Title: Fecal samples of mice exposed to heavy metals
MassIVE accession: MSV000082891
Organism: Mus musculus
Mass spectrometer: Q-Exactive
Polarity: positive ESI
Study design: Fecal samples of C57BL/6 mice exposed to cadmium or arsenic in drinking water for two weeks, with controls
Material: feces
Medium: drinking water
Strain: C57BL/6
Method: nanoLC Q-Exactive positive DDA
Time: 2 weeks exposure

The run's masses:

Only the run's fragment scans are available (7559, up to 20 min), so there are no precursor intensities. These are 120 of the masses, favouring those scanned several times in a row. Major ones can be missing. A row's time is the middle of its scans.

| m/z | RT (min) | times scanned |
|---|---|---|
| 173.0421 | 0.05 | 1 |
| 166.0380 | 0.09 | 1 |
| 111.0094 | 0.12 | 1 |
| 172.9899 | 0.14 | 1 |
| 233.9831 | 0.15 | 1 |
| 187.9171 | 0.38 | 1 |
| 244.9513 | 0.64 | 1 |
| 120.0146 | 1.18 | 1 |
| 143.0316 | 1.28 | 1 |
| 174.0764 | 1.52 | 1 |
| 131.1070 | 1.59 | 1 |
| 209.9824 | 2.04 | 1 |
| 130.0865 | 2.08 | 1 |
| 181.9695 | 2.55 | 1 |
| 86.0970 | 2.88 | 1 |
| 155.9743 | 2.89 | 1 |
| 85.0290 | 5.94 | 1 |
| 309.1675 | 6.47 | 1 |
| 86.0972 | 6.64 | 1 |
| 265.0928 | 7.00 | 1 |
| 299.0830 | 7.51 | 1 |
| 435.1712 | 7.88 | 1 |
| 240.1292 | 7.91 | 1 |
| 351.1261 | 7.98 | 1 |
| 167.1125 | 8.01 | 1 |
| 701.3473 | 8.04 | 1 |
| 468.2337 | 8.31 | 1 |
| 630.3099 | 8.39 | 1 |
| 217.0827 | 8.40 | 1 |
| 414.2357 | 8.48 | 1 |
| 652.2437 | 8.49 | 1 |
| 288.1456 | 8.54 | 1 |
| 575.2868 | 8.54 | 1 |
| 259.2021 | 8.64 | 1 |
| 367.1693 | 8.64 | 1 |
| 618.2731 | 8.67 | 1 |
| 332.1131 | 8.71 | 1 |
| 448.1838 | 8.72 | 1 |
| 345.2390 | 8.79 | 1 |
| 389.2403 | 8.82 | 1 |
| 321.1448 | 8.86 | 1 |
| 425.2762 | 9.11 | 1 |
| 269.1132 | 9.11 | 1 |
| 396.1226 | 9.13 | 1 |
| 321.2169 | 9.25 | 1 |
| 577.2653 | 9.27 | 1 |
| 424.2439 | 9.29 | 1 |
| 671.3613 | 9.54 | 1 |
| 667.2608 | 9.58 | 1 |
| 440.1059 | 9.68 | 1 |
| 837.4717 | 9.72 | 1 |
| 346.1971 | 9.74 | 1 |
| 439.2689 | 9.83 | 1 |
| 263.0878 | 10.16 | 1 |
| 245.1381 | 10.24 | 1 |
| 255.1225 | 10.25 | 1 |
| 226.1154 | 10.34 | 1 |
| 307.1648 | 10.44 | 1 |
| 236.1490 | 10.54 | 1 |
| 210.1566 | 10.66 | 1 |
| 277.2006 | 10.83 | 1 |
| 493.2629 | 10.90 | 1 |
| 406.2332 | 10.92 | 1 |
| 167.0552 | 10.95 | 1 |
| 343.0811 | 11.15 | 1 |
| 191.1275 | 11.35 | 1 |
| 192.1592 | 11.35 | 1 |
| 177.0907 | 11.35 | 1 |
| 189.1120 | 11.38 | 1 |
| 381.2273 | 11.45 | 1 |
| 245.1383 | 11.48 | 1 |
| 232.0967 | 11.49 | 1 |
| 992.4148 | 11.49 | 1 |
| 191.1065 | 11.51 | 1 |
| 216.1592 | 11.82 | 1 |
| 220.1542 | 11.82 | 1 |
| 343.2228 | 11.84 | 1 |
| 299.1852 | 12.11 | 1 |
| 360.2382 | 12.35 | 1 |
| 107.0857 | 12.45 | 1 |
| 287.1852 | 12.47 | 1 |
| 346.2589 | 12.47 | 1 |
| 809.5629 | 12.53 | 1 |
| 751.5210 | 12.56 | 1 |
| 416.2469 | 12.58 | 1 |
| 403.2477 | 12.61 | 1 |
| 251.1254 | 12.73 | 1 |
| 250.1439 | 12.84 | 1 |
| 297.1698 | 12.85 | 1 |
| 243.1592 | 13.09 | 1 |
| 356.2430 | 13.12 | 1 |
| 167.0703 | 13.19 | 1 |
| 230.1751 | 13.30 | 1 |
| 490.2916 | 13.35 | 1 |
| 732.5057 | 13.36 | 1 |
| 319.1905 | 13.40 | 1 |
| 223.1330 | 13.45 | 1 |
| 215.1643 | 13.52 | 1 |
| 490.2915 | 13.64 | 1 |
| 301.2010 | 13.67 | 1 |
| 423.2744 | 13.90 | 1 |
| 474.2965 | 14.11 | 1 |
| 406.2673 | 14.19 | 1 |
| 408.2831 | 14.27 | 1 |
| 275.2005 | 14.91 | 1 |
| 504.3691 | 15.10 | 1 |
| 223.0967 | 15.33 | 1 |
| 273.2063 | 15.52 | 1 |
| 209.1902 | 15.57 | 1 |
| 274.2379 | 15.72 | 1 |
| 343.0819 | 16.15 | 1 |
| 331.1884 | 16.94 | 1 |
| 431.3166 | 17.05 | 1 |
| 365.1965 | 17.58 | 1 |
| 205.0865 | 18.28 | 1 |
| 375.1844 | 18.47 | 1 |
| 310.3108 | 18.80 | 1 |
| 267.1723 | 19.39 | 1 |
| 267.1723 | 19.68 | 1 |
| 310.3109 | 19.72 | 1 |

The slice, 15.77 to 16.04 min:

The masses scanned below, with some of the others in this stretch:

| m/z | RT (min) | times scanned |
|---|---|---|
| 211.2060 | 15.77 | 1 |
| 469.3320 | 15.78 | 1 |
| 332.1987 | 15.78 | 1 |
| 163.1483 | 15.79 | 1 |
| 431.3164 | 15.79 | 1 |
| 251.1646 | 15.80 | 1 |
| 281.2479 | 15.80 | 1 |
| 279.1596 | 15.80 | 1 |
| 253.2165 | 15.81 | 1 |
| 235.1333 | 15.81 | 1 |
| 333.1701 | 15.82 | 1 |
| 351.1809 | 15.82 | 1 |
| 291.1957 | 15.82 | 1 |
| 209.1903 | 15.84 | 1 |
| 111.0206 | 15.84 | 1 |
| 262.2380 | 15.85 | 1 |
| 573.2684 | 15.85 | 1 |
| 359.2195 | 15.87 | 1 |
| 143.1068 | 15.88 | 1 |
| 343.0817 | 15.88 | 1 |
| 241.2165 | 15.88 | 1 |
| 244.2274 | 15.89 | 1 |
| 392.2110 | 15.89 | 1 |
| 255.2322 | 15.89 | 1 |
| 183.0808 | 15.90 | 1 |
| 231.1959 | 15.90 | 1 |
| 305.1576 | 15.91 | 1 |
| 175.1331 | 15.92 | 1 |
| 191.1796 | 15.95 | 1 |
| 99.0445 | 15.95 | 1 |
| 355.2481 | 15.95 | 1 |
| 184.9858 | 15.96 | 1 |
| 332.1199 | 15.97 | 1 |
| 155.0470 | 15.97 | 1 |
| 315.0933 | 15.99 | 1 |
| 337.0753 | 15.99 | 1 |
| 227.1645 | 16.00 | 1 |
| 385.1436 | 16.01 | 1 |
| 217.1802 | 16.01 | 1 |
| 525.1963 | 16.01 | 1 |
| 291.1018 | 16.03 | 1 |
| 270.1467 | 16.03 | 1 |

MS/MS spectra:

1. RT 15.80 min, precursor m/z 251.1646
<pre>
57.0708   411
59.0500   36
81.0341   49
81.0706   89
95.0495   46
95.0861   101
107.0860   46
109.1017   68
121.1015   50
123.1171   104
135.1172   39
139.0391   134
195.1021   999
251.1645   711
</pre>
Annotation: Composition C15H23O3+; not identified further. Estimated probability 1.00.
Annotated peaks:
  m/z 57.0708 C4H9+
  m/z 81.0341 C5H5O+
  m/z 81.0706 C6H9+
  m/z 95.0495 C6H7O+
  m/z 95.0861 C7H11+
  m/z 107.0860 C8H11+
  m/z 109.1017 C8H13+
  m/z 121.1015 C9H13+
  m/z 123.1171 C9H15+
  m/z 139.0391 C7H7O3+
  m/z 195.1021 C11H15O3+ loss of C4H8
  m/z 251.1645 C15H23O3+ precursor

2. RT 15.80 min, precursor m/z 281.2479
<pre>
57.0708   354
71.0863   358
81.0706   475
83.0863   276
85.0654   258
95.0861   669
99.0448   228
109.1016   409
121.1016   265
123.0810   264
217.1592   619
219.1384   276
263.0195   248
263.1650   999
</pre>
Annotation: Composition C18H33O2+; not identified further. Estimated probability 0.99.
Annotated peaks:
  m/z 57.0708 C4H9+
  m/z 71.0863 C5H11+
  m/z 81.0706 C6H9+
  m/z 83.0863 C6H11+
  m/z 85.0654 C5H9O+
  m/z 95.0861 C7H11+
  m/z 99.0448 C5H7O2+
  m/z 109.1016 C8H13+
  m/z 121.1016 C9H13+
  m/z 123.0810 C8H11O+

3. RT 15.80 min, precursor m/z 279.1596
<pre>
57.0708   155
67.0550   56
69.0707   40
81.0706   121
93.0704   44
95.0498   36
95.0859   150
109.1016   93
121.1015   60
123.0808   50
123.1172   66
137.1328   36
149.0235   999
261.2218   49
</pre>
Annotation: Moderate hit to Dibutyl phthalate, CCCCOC(=O)c1ccccc1C(=O)OCCCC; C16H22O4 as [M+H]+. The formula is firmer than the structure. (Benzenoids > Benzene and substituted derivatives).
Annotated peaks:
  m/z 67.0550 C5H7+
  m/z 69.0707 C5H9+
  m/z 81.0706 C6H9+
  m/z 93.0704 C7H9+
  m/z 95.0859 C7H11+
  m/z 109.1016 C8H13+
  m/z 121.1015 C9H13+
  m/z 123.0808 C8H11O+
  m/z 123.1172 C9H15+
  m/z 137.1328 C10H17+
  m/z 149.0235 C8H5O3+

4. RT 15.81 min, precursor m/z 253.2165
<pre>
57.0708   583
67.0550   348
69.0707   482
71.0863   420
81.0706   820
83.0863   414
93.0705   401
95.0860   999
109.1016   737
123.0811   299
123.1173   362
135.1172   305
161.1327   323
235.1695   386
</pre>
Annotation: Composition C16H29O2+; not identified further. Estimated probability 1.00.
Annotated peaks:
  m/z 57.0708 C4H9+
  m/z 67.0550 C5H7+
  m/z 69.0707 C5H9+
  m/z 71.0863 C5H11+
  m/z 81.0706 C6H9+
  m/z 83.0863 C6H11+
  m/z 93.0705 C7H9+
  m/z 95.0860 C7H11+
  m/z 109.1016 C8H13+
  m/z 123.0811 C8H11O+
  m/z 123.1173 C9H15+
  m/z 135.1172 C10H15+

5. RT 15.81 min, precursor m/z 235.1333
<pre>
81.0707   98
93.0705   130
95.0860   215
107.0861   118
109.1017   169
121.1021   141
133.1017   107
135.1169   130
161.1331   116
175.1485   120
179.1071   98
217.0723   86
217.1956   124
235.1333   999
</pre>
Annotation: Level 4: C14H19O3+.
Annotated peaks:
  m/z 81.0707 C6H9+
  m/z 93.0705 C7H9+
  m/z 95.0860 C7H11+
  m/z 107.0861 C8H11+
  m/z 109.1017 C8H13+
  m/z 121.1021 C9H13+
  m/z 133.1017 C10H13+
  m/z 135.1169 C10H15+
  m/z 161.1331 C12H17+ loss of C2H2O3
  m/z 179.1071 C11H15O2+ loss of C3H4O
  m/z 235.1333 C14H19O3+ precursor

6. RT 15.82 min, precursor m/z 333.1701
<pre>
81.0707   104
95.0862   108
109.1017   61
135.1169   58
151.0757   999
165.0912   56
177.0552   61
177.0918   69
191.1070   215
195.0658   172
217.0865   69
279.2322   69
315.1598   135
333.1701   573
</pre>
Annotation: Composition C19H25O5+; not identified further. Estimated probability 0.99.
Annotated peaks:
  m/z 81.0707 C6H9+
  m/z 95.0862 C7H11+
  m/z 109.1017 C8H13+
  m/z 135.1169 C10H15+
  m/z 151.0757 C9H11O2+
  m/z 165.0912 C10H13O2+
  m/z 177.0552 C10H9O3+
  m/z 177.0918 C11H13O2+
  m/z 191.1070 C12H15O2+
  m/z 195.0658 C10H11O4+
  m/z 217.0865 C13H13O3+
  m/z 315.1598 C19H23O4+ loss of H2O
  m/z 333.1701 C19H25O5+ precursor

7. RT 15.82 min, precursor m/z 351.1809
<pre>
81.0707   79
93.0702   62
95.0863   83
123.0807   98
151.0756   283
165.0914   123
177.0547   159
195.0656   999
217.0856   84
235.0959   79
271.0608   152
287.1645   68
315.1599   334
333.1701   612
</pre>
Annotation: Ion C19H27O6+, likely [M+H]+ of C19H26O6; structure open. Estimated probability 0.87.
Annotated peaks:
  m/z 81.0707 C6H9+
  m/z 93.0702 C7H9+
  m/z 95.0863 C7H11+
  m/z 123.0807 C8H11O+
  m/z 151.0756 C9H11O2+
  m/z 165.0914 C10H13O2+
  m/z 177.0547 C10H9O3+
  m/z 195.0656 C10H11O4+
  m/z 217.0856 C13H13O3+
  m/z 287.1645 C18H23O3+ loss of CH2O2 + H2O
  m/z 315.1599 C19H23O4+ loss of 2 H2O
  m/z 333.1701 C19H25O5+ loss of H2O

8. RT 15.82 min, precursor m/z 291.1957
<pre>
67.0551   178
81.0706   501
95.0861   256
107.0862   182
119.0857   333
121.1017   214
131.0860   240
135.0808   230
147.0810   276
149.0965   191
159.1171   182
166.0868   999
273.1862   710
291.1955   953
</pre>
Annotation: Composition C18H27O3+; not identified further. Estimated probability 0.97.
Annotated peaks:
  m/z 67.0551 C5H7+
  m/z 81.0706 C6H9+
  m/z 95.0861 C7H11+
  m/z 107.0862 C8H11+
  m/z 119.0857 C9H11+
  m/z 121.1017 C9H13+
  m/z 131.0860 C10H11+
  m/z 135.0808 C9H11O+
  m/z 147.0810 C10H11O+
  m/z 149.0965 C10H13O+
  m/z 159.1171 C12H15+
  m/z 273.1862 C18H25O2+ loss of H2O
  m/z 291.1955 C18H27O3+ precursor

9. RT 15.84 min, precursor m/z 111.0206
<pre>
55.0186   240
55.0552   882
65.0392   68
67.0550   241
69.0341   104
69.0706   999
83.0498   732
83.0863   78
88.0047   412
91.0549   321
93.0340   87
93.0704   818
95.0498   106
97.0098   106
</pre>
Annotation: By mass alone: 55.0186 C3H3O+. No confident formula. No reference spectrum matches.

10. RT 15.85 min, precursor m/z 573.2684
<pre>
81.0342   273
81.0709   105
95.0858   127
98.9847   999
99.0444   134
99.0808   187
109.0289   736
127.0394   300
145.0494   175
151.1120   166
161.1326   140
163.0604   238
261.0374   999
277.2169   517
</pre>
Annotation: By mass alone: 161.1326 C12H17+, 95.0858 C7H11+, 81.0709 C6H9+, 81.0342 C5H5O+. Candidate ion formulas, none certain: C24H46O13P+, score 0.15. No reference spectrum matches.

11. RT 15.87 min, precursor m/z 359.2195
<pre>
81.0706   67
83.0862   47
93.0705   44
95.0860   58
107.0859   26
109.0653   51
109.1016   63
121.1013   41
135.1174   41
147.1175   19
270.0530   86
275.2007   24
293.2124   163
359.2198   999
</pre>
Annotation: Ion C20H32NaO4+, likely [M+Na]+ of C20H32O4; structure open. Estimated probability 0.72.
Annotated peaks:
  m/z 81.0706 C6H9+
  m/z 83.0862 C6H11+
  m/z 93.0705 C7H9+
  m/z 95.0860 C7H11+
  m/z 107.0859 C8H11+
  m/z 109.0653 C7H9O+
  m/z 109.1016 C8H13+
  m/z 121.1013 C9H13+
  m/z 135.1174 C10H15+
  m/z 147.1175 C11H15+
  m/z 293.2124 C18H29O3+ loss of C2H3NaO
  m/z 359.2198 C20H32NaO4+ precursor

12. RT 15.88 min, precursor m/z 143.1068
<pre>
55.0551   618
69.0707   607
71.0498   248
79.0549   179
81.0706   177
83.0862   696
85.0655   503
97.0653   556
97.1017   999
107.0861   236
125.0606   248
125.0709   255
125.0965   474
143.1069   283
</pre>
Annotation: Ion C8H15O2+, likely [M+H]+ of C8H14O2; structure open. Estimated probability 0.83.
Annotated peaks:
  m/z 55.0551 C4H7+ loss of C4H8O2
  m/z 69.0707 C5H9+ loss of C3H6O2
  m/z 71.0498 C4H7O+ loss of C4H8O
  m/z 79.0549 C6H7+
  m/z 81.0706 C6H9+ loss of C2H6O2
  m/z 83.0862 C6H11+ loss of C2H4O2
  m/z 85.0655 C5H9O+ loss of C3H6O
  m/z 97.0653 C6H9O+ loss of C2H6O
  m/z 97.1017 C7H13+ loss of CH2O2
  m/z 107.0861 C8H11+ loss of 2 H2O
  m/z 125.0965 C8H13O+ loss of H2O
  m/z 143.1069 C8H15O2+ precursor

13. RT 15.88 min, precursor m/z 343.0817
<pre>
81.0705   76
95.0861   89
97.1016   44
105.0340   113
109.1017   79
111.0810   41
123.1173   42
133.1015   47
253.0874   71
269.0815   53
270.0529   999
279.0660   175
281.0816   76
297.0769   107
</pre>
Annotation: Composition C18H15O7+; not identified further. Estimated probability 0.96.
Annotated peaks:
  m/z 81.0705 C6H9+
  m/z 105.0340 C7H5O+
  m/z 253.0874 C16H13O3+ loss of C2H2O4
  m/z 269.0815 C16H13O4+ loss of C2H2O3
  m/z 270.0529 C15H10O5+•
  m/z 279.0660 C17H11O4+ loss of CH2O2 + H2O
  m/z 281.0816 C17H13O4+ loss of CH2O3
  m/z 297.0769 C17H13O5+ loss of CH2O2

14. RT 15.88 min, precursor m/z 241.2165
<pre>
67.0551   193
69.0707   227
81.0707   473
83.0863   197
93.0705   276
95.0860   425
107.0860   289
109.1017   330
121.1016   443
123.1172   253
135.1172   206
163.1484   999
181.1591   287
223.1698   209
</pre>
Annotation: Ion C15H29O2+, likely [M+H]+ of C15H28O2; structure open. Estimated probability 0.94. Likely class: Fatty Acyls.
Annotated peaks:
  m/z 67.0551 C5H7+
  m/z 69.0707 C5H9+
  m/z 81.0707 C6H9+
  m/z 83.0863 C6H11+
  m/z 93.0705 C7H9+
  m/z 95.0860 C7H11+
  m/z 107.0860 C8H11+
  m/z 109.1017 C8H13+
  m/z 121.1016 C9H13+
  m/z 123.1172 C9H15+
  m/z 163.1484 C12H19+
  m/z 181.1591 C12H21O+ loss of C3H8O

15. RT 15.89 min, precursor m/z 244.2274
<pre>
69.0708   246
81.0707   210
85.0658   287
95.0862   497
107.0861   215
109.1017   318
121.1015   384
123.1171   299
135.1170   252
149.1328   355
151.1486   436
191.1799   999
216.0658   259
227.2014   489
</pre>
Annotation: Composition C14H30NO2+; not identified further. Estimated probability 1.00.
Annotated peaks:
  m/z 69.0708 C5H9+
  m/z 81.0707 C6H9+
  m/z 85.0658 C5H9O+
  m/z 95.0862 C7H11+
  m/z 107.0861 C8H11+
  m/z 109.1017 C8H13+
  m/z 121.1015 C9H13+
  m/z 123.1171 C9H15+
  m/z 149.1328 C11H17+
  m/z 151.1486 C11H19+
  m/z 191.1799 C14H23+ loss of 2 H2O + NH3
  m/z 227.2014 C14H27O2+ loss of NH3

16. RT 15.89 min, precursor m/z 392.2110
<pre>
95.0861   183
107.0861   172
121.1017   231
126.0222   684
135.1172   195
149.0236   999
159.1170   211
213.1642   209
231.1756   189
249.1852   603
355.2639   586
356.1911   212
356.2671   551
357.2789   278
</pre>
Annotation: Neutral losses: 2 H2O to 356.1911. By mass alone: 159.1170 C12H15+, 135.1172 C10H15+, 121.1017 C9H13+, 107.0861 C8H11+, 95.0861 C7H11+. Candidate ion formulas, none certain: C18H34NO6S+, score 0.29. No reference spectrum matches.

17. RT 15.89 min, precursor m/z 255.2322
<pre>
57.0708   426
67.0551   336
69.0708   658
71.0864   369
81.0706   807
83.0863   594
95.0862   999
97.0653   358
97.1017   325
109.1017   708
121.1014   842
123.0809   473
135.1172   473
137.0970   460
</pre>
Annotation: Composition C16H31O2+; not identified further. Estimated probability 1.00.
Annotated peaks:
  m/z 57.0708 C4H9+
  m/z 67.0551 C5H7+
  m/z 69.0708 C5H9+
  m/z 71.0864 C5H11+
  m/z 81.0706 C6H9+
  m/z 83.0863 C6H11+
  m/z 95.0862 C7H11+
  m/z 97.0653 C6H9O+
  m/z 97.1017 C7H13+
  m/z 109.1017 C8H13+
  m/z 121.1014 C9H13+
  m/z 123.0809 C8H11O+
  m/z 135.1172 C10H15+
  m/z 137.0970 C9H13O+

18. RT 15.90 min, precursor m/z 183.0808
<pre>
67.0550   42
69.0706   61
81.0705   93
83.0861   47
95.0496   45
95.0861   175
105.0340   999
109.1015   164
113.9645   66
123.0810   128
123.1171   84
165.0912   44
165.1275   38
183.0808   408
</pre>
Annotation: Likely Benzophenone, O=C(c1ccccc1)c1ccccc1 (C13H10O, [M+H]+). Estimated probability 0.72.
Ranked candidates for C13H10O [M+H]+:
  Benzophenone, O=C(c1ccccc1)c1ccccc1, p=72%
  something else, p=28%
Annotated peaks:
  m/z 67.0550 C5H7+
  m/z 95.0496 C6H7O+ loss of C7H4
  m/z 105.0340 C7H5O+ benzoyl
  m/z 183.0808 C13H11O+ precursor

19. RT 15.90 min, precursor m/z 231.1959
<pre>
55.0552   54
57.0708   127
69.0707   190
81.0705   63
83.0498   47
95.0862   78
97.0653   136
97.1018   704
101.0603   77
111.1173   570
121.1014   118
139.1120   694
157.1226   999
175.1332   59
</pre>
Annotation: Ion C13H27O3+, likely [M+H]+ of C13H26O3; structure open. Estimated probability 0.99.
Annotated peaks:
  m/z 55.0552 C4H7+
  m/z 57.0708 C4H9+
  m/z 69.0707 C5H9+
  m/z 81.0705 C6H9+
  m/z 83.0498 C5H7O+
  m/z 95.0862 C7H11+
  m/z 97.0653 C6H9O+
  m/z 97.1018 C7H13+
  m/z 101.0603 C5H9O2+
  m/z 111.1173 C8H15+
  m/z 121.1014 C9H13+
  m/z 157.1226 C9H17O2+ loss of C4H10O
  m/z 175.1332 C9H19O3+ loss of C4H8

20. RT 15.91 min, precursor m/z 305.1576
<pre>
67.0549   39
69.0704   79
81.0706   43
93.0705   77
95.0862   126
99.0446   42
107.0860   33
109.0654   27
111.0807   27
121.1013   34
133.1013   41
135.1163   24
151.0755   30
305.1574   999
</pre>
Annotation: Likely Hexaethylene glycol, OCCOCCOCCOCCOCCOCCO (C12H26O7, [M+Na]+). Another ion of the same compound would help confirm this. Estimated probability 0.75.
Annotated peaks:
  m/z 67.0549 C5H7+
  m/z 69.0704 C5H9+
  m/z 81.0706 C6H9+
  m/z 93.0705 C7H9+
  m/z 95.0862 C7H11+
  m/z 99.0446 C5H7O2+
  m/z 107.0860 C8H11+
  m/z 109.0654 C7H9O+
  m/z 111.0807 C7H11O+
  m/z 121.1013 C9H13+
  m/z 133.1013 C10H13+
  m/z 151.0755 C9H11O2+
  m/z 305.1574 C12H26NaO7+ precursor

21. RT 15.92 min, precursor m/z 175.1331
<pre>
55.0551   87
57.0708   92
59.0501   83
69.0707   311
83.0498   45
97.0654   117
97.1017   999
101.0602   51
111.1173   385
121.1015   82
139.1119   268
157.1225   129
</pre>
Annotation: Ion C9H19O3+, likely [M+H]+ of C9H18O3; structure open. Estimated probability 0.99.
Ranked candidates for C9H18O3 [M+H]+:
  Nonanoic acid, 3-hydroxy-, (S)-, CCCCCCC(O)CC(=O)O, p=6%
  3-hydroxy-4-methyloctanoic acid, CCCCC(C)C(O)CC(=O)O, p=5%
  something else, p=89%
Annotated peaks:
  m/z 55.0551 C4H7+
  m/z 57.0708 C4H9+
  m/z 59.0501 C3H7O+
  m/z 69.0707 C5H9+
  m/z 83.0498 C5H7O+
  m/z 97.0654 C6H9O+
  m/z 97.1017 C7H13+ loss of C2H6O3
  m/z 101.0602 C5H9O2+ loss of C4H10O
  m/z 111.1173 C8H15+ loss of CH2O2 + H2O
  m/z 121.1015 C9H13+ loss of 3 H2O
  m/z 139.1119 C9H15O+ loss of 2 H2O
  m/z 157.1225 C9H17O2+ loss of H2O

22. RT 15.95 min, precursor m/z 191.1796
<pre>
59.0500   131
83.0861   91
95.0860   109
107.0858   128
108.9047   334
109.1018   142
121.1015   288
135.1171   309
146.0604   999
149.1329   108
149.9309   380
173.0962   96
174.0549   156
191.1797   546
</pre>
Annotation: Ion formula probably C14H23+. Much of the strong signal is not assigned to this ion.

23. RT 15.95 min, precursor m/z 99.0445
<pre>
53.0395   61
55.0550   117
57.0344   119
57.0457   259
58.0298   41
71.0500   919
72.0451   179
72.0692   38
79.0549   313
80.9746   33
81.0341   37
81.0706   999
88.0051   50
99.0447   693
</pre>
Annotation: Ion C5H7O2+, likely [M+H]+ of C5H6O2; structure open.

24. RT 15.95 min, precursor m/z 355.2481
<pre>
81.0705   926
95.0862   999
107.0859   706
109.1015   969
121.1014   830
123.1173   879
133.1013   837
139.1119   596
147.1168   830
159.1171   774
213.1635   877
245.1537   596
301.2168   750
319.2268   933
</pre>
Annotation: Neutral losses: 2 H2O to 319.2268, 3 H2O to 301.2168. By mass alone: 147.1168 C11H15+, 133.1013 C10H13+, 123.1173 C9H15+, 121.1014 C9H13+, 109.1015 C8H13+, 107.0859 C8H11+, 95.0862 C7H11+, 81.0705 C6H9+. No confident formula. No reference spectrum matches.

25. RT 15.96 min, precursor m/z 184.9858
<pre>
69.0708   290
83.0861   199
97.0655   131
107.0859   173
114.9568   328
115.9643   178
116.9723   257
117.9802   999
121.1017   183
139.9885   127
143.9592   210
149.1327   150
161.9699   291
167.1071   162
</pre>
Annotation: No confident formula. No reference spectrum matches.

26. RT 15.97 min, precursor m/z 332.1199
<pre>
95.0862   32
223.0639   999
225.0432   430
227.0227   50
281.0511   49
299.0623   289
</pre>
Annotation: Likely siloxane background ion. Estimated probability 0.95.

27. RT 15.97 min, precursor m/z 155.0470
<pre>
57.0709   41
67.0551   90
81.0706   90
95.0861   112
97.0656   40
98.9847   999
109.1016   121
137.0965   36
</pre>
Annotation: Ion formula probably C9H8NaO+. Another ion of the same compound would help confirm this. Estimated probability 0.59.
Annotated peaks:
  m/z 67.0551 C5H7+ loss of C4HNaO

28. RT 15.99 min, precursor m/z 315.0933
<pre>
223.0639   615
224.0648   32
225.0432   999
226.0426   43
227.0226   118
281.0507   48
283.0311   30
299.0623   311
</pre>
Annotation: Likely siloxane background ion. Estimated probability 0.95.

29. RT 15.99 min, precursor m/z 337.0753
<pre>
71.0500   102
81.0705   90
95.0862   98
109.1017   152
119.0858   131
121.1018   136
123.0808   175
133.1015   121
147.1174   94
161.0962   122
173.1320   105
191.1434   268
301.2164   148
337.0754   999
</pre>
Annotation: By mass alone: 147.1174 C11H15+, 133.1015 C10H13+, 121.1018 C9H13+, 119.0858 C9H11+, 109.1017 C8H13+, 95.0862 C7H11+, 81.0705 C6H9+, 71.0500 C4H7O+. Candidate ion formulas, none certain: C18H19Cl2O2+, score 0.42. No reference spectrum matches.

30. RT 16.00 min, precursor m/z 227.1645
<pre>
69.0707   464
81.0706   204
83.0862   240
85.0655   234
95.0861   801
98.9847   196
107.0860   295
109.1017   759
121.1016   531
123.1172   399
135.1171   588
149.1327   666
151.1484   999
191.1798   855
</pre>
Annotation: Ion C13H23O3+, likely [M+H]+ of C13H22O3; structure open. Estimated probability 0.81.
Annotated peaks:
  m/z 69.0707 C5H9+
  m/z 81.0706 C6H9+
  m/z 83.0862 C6H11+
  m/z 85.0655 C5H9O+
  m/z 95.0861 C7H11+
  m/z 107.0860 C8H11+
  m/z 109.1017 C8H13+
  m/z 121.1016 C9H13+
  m/z 123.1172 C9H15+
  m/z 135.1171 C10H15+ loss of C3H8O3
  m/z 149.1327 C11H17+ loss of C2H6O3
  m/z 151.1484 C11H19+ loss of C2H4O3

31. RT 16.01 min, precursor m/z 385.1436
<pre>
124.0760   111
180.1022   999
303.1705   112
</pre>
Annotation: Candidate ion formulas, none certain: C17H25N2O6S+, score 0.32. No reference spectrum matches.

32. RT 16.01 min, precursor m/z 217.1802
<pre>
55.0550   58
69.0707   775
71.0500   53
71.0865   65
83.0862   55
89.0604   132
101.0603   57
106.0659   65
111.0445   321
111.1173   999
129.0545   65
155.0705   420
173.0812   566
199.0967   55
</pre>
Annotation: Ion C12H25O3+, likely [M+H]+ of C12H24O3; structure open. Estimated probability 0.79.
Ranked candidates for C12H24O3 [M+H]+:
  CC(C)C(=O)OCC(C)(C)C(O)C(C)C, p=25%
  (1-hydroxy-2,2,4-trimethylpentan-3-yl) 2-methylpropanoate, CC(C)C(=O)OC(C(C)C)C(C)(C)CO, p=5%
  3-hydroxy-2,4,4-trimethylpentyl 2-methylpropanoate, CC(C)C(=O)OCC(C)C(O)C(C)(C)C, p=3%
  something else, p=67%
Annotated peaks:
  m/z 55.0550 C4H7+
  m/z 69.0707 C5H9+
  m/z 71.0500 C4H7O+
  m/z 71.0865 C5H11+
  m/z 83.0862 C6H11+
  m/z 101.0603 C5H9O2+
  m/z 111.1173 C8H15+

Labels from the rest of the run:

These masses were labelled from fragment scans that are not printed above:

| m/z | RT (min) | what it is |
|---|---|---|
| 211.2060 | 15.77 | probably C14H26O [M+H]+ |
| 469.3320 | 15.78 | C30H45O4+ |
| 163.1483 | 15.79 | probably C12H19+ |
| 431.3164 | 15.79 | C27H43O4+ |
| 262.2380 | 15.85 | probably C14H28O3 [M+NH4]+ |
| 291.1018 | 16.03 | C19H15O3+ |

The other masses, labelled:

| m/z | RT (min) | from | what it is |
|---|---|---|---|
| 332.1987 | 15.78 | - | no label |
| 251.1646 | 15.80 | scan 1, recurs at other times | C15H23O3+ (perhaps background, or a peak's tail) |
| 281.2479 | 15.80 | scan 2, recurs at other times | C18H33O2+ (perhaps background, or a peak's tail) |
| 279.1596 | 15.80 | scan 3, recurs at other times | tentatively Dibutyl phthalate or an isomer, C16H22O4 [M+H]+, usually a lab contaminant (perhaps background, or a peak's tail) |
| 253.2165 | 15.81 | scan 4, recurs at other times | C16H29O2+ (perhaps background, or a peak's tail) |
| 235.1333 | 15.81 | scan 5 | C14H19O3+ |
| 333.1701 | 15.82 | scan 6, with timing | probably [M+H-H2O]+ of the molecule that gives 351.1809 (C19H26O6) |
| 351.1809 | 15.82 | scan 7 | probably C19H26O6 [M+H]+ |
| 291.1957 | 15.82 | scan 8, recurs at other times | C18H27O3+ (perhaps background, or a peak's tail) |
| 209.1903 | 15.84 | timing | probably [M+H-2H2O]+ of the molecule that gives 262.2380 (C14H28O3) |
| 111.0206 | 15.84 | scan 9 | no label |
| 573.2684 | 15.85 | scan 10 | no label |
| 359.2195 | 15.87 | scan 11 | probably C20H32O4 [M+Na]+ |
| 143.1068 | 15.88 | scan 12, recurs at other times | probably C8H14O2 [M+H]+ (perhaps background, or a peak's tail) |
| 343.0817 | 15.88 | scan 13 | C18H15O7+ |
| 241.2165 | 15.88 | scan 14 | probably C15H28O2 [M+H]+ |
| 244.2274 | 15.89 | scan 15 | C14H30NO2+ |
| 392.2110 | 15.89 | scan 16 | no label |
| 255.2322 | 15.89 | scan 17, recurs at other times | C16H31O2+ (perhaps background, or a peak's tail) |
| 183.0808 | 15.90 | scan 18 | likely Benzophenone, C13H10O [M+H]+, usually a lab contaminant |
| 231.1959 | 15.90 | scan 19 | probably C13H26O3 [M+H]+ |
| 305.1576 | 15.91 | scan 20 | likely Hexaethylene glycol, C12H26O7 [M+Na]+, usually a lab contaminant |
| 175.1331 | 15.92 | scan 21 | probably C9H18O3 [M+H]+ |
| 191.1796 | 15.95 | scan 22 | tentatively C14H23+ (the spectrum may be mixed) |
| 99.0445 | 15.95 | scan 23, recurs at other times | probably C5H6O2 [M+H]+ (perhaps background, or a peak's tail) |
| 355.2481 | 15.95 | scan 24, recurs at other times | no label (perhaps background, or a peak's tail) |
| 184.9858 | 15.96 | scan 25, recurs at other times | no label (perhaps background, or a peak's tail) |
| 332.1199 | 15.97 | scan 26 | probably a siloxane background ion |
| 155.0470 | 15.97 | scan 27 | tentatively C9H8NaO+ |
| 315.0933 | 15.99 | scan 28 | probably a siloxane background ion |
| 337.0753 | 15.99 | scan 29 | no label |
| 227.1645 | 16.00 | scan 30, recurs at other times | probably C13H22O3 [M+H]+ (perhaps background, or a peak's tail) |
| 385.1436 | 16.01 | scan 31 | no label |
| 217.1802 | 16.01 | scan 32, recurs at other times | probably C12H24O3 [M+H]+ (perhaps background, or a peak's tail) |
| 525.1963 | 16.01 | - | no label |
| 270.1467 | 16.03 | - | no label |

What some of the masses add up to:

- At 15.82 min, 2 masses probably come from one molecule, C19H26O6: 351.1809 [M+H]+ and 333.1701 [M+H-H2O]+.
- At 15.85 min, 2 masses probably come from one molecule, C14H28O3: 262.2380 [M+NH4]+ and 209.1903 [M+H-2H2O]+.